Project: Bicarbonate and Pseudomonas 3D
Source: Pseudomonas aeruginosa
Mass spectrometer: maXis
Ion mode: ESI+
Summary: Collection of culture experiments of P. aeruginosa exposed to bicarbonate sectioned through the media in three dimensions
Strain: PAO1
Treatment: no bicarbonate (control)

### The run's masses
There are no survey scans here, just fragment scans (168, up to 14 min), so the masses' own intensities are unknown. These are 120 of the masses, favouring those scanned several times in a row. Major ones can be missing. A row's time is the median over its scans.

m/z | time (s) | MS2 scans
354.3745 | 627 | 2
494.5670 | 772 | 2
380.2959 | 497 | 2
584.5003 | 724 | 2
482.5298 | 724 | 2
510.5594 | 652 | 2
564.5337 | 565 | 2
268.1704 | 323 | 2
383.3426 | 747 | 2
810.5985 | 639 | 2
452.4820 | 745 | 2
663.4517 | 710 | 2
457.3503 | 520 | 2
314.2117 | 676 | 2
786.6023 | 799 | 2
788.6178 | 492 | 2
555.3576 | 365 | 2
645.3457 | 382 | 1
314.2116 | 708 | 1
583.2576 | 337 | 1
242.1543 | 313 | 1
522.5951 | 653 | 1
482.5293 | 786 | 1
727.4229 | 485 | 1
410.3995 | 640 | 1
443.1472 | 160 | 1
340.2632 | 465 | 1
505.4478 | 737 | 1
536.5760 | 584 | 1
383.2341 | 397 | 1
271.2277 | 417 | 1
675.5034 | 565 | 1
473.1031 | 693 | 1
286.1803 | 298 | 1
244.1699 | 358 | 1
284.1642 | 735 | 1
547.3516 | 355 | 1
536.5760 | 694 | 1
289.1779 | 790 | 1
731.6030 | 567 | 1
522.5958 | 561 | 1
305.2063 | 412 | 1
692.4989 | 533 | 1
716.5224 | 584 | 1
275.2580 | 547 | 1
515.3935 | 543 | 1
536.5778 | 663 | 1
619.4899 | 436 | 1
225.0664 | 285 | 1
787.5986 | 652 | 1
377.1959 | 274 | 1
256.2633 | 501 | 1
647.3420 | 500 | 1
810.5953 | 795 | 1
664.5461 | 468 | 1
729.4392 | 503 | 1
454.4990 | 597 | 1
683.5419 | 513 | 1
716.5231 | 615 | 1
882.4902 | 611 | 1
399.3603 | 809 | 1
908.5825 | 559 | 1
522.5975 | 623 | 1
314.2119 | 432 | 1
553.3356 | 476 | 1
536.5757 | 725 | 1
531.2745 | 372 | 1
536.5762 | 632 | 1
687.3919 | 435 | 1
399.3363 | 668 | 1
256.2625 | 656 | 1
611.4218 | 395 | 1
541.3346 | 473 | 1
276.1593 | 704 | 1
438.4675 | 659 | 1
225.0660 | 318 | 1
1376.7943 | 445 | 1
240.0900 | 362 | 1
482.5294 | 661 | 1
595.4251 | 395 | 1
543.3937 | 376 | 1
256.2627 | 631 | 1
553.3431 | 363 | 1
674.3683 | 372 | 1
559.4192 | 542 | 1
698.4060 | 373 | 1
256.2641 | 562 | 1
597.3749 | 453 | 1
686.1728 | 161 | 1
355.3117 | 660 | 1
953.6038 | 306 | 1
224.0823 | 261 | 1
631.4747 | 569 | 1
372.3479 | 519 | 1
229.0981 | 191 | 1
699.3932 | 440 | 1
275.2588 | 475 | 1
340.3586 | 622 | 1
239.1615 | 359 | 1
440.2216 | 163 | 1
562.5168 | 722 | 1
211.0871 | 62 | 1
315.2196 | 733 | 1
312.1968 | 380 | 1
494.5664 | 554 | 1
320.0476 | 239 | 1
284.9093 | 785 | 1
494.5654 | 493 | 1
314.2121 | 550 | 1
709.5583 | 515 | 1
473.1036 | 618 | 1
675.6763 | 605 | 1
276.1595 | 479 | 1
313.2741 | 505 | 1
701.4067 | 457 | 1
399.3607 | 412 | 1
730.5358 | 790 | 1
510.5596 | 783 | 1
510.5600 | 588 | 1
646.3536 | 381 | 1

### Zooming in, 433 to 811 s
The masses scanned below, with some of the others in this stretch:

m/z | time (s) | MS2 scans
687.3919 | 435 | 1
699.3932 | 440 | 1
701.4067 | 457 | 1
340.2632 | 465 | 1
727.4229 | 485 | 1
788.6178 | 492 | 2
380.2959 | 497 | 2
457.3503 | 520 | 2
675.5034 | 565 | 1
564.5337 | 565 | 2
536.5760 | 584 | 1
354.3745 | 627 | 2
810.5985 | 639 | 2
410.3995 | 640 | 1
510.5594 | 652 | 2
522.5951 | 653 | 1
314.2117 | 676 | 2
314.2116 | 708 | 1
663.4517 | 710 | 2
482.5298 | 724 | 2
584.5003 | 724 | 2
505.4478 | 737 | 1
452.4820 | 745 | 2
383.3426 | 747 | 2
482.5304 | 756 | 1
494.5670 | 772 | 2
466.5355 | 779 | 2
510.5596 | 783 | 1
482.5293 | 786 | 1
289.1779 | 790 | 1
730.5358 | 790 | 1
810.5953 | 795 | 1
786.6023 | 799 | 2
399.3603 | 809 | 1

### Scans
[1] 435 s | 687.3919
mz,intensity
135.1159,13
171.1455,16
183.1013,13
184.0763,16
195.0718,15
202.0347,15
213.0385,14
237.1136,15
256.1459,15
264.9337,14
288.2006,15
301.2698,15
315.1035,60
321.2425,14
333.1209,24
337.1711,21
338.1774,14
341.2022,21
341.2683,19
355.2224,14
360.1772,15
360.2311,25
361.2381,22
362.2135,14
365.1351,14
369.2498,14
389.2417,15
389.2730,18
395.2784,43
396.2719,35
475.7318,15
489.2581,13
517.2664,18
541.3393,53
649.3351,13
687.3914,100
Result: Best ion formula, uncertain: C33H60NaO13+. A better scan would help confirm this. Confidence 0.82.
Peak assignments: 135.1159 = C10H15+; 183.1013 = C10H15O3+; 213.0385 = C9H9O6+; 237.1136 = C13H17O4+; 256.1459 = C17H20O2+•; 321.2425 = C20H33O3+; 360.2311 = C22H32O4+•; 361.2381 = C22H33O4+; 369.2498 = C17H37O8+; 517.2664 = C25H41O11+; 541.3393 = C29H49O9+; 687.3914 = C33H60NaO13+ (precursor)

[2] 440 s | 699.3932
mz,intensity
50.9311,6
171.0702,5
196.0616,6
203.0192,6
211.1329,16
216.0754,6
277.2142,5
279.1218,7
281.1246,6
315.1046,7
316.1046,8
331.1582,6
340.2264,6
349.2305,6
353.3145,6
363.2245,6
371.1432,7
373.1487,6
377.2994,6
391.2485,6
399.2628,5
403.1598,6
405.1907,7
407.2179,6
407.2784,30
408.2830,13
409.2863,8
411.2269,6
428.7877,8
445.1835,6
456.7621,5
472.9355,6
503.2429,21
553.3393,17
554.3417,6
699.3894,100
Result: Likely formula C34H60O13 ([M+Na]+, ion C34H60NaO13+). Confidence 0.90. Class: Fatty Acyls. A better scan would help confirm this.
Possible structures for C34H60O13 [M+Na]+ (probability): CCCCCCCC=CC(CC(=O)O)OC(=O)CC(CCCCCCC)OC1OC(C)C(O)C(O)C1OC1OC(C)C(O)C(O)C1O (in silico): 0.10; not listed: 0.90
Peak assignments: 203.0192 = C7H7O7+; 211.1329 = C12H19O3+; 216.0754 = C11H13NaO3+•; 281.1246 = C11H21O8+; 331.1582 = C12H27O10+; 340.2264 = C19H32O5+•; 377.2994 = C22H42NaO3+; 391.2485 = C23H35O5+; 405.1907 = C20H30NaO7+; 503.2429 = C22H40NaO11+ loss of C12H20O2; 553.3393 = C30H49O9+; 699.3894 = C34H60NaO13+ (precursor)

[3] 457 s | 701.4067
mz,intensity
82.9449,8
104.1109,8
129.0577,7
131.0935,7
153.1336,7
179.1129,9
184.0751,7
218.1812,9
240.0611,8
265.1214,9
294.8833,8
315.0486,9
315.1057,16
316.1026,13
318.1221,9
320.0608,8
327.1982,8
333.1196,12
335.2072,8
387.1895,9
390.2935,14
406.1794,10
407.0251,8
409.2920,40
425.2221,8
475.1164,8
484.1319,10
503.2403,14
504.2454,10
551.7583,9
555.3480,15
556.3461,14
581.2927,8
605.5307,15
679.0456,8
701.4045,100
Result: Ion formula C34H62NaO13+; adduct and structure open. A better scan would help confirm this.

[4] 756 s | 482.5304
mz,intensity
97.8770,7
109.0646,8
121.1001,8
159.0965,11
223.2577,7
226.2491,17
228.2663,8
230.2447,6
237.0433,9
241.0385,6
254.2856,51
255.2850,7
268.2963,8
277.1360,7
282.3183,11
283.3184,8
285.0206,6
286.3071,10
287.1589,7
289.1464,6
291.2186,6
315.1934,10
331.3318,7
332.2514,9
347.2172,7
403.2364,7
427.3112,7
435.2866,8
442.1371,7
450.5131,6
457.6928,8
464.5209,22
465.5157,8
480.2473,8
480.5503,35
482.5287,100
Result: Ion formula C32H68NO+; adduct and structure open. A better scan would help confirm this.

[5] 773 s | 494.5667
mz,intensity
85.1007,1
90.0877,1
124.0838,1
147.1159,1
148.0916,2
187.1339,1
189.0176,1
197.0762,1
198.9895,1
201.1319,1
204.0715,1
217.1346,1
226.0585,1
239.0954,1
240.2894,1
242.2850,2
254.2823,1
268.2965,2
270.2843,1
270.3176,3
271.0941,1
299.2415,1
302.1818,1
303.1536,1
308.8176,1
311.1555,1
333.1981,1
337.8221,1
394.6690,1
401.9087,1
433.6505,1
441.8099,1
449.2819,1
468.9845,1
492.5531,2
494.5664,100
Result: Best ion formula, uncertain: C34H72N+.

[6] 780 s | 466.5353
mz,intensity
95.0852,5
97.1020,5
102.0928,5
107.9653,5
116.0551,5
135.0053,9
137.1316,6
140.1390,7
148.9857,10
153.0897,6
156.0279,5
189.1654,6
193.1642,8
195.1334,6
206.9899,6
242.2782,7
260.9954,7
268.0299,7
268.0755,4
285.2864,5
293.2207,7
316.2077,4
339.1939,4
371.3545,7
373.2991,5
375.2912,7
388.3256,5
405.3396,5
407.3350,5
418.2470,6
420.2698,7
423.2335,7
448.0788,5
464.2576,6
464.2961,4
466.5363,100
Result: Best ion formula, uncertain: C32H68N+. A better scan would help confirm this.

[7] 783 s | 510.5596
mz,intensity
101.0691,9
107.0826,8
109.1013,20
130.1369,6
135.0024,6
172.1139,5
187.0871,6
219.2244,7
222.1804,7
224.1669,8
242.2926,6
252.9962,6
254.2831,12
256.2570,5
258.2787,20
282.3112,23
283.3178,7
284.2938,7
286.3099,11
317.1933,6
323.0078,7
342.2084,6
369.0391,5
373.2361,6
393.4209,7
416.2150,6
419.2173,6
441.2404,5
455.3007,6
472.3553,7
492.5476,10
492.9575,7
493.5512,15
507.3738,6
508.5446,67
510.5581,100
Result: Best ion formula, uncertain: C34H72NO+.

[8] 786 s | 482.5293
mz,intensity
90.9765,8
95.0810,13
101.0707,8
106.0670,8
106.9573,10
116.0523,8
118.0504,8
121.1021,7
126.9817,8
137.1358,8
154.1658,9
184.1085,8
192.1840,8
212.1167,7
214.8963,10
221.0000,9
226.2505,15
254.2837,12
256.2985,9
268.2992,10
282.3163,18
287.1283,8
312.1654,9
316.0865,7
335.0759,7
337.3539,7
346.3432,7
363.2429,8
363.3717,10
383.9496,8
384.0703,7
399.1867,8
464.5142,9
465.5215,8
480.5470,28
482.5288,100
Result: Ion formula C32H68NO+; adduct and structure open. A better scan would help confirm this.

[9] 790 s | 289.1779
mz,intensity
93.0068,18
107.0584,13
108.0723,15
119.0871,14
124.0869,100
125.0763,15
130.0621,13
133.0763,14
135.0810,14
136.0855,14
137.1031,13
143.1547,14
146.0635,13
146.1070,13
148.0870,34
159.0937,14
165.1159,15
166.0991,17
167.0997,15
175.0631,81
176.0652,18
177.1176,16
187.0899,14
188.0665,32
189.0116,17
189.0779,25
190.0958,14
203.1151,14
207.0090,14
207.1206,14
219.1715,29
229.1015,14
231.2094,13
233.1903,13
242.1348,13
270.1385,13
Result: Low-mass fragments fit 143.1547 C8H19N2+, 135.0810 C9H11O+. Formula: undetermined. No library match.

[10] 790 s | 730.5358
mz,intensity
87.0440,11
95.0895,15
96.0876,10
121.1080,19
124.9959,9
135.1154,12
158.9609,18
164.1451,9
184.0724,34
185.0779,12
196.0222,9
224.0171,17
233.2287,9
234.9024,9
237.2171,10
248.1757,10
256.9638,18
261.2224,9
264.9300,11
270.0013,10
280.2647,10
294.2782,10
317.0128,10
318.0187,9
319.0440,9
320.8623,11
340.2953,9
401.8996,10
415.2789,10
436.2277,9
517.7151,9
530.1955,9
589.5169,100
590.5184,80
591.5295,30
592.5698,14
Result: Best ion formula, uncertain: C40H77NO8P+. Confidence 0.86.
Peak assignments: 87.0440 = C4H7O2+; 135.1154 = C10H15+; 184.0724 = C5H15NO4P+; 196.0222 = C8H6NO5+; 261.2224 = C18H29O+; 280.2647 = C18H34NO+; 294.2782 = C19H36NO+; 415.2789 = C19H44O7P+; 589.5169 = C38H69O4+ loss of C2H8NO4P

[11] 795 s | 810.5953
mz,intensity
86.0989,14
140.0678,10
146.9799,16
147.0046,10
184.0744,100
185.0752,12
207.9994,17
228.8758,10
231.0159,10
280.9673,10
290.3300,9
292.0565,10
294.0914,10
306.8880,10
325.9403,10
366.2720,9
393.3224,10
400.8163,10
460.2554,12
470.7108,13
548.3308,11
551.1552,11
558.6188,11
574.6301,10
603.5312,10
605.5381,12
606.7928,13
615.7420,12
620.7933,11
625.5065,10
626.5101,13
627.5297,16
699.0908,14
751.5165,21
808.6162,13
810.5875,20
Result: Likely the lipid PC 38:4 (C46H84NO8P, [M+H]+). A better scan would help confirm this. Confidence 0.75.
Peak assignments: 147.0046 = CH8O6P+; 207.9994 = C5H7NO6P+; 292.0565 = C10H15NO7P+; 460.2554 = C23H41O7P+•; 548.3308 = C27H51NO8P+; 574.6301 = C40H80N+; 603.5312 = C39H71O4+

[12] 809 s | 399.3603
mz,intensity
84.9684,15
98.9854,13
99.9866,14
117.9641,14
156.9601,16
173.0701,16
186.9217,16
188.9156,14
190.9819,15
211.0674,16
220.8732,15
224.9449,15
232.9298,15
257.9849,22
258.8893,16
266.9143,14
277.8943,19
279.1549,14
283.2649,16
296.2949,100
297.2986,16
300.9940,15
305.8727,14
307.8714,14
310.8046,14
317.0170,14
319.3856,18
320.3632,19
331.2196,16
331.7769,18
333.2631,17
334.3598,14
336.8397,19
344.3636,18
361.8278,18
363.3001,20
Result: Best ion formula, uncertain: C23H47N2O3+. A better scan would help confirm this. Much of the strong signal is not assigned to this ion.

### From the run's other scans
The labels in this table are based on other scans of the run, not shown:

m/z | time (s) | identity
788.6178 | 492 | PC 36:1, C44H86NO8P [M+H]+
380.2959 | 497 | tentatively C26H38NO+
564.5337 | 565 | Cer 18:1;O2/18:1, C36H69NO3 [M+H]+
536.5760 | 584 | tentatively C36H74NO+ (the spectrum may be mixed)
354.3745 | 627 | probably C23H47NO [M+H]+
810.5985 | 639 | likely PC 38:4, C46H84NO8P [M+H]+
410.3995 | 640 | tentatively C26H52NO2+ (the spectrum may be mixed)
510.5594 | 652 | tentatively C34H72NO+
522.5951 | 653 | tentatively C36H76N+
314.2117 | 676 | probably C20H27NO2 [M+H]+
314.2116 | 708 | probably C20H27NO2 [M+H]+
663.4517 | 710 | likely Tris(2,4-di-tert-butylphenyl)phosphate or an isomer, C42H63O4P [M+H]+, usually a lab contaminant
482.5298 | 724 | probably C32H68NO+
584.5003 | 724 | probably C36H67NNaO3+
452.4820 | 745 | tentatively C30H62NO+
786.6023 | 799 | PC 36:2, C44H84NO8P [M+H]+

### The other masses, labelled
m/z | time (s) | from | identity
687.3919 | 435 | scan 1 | tentatively C33H60NaO13+
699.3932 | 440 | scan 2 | probably C34H60O13 [M+Na]+
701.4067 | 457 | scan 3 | probably C34H62NaO13+
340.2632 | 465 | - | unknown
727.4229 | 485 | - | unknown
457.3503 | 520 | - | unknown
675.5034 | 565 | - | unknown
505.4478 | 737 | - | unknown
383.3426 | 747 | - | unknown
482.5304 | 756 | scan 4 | probably C32H68NO+
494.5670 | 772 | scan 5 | tentatively C34H72N+
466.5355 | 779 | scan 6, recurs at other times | tentatively C32H68N+ (perhaps background, or a peak's tail)
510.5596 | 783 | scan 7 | tentatively C34H72NO+
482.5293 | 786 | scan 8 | probably C32H68NO+
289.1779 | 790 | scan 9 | unknown
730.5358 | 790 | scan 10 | tentatively C40H77NO8P+
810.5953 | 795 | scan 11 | likely PC 38:4, C46H84NO8P [M+H]+
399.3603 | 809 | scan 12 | tentatively C23H47N2O3+ (the spectrum may be mixed)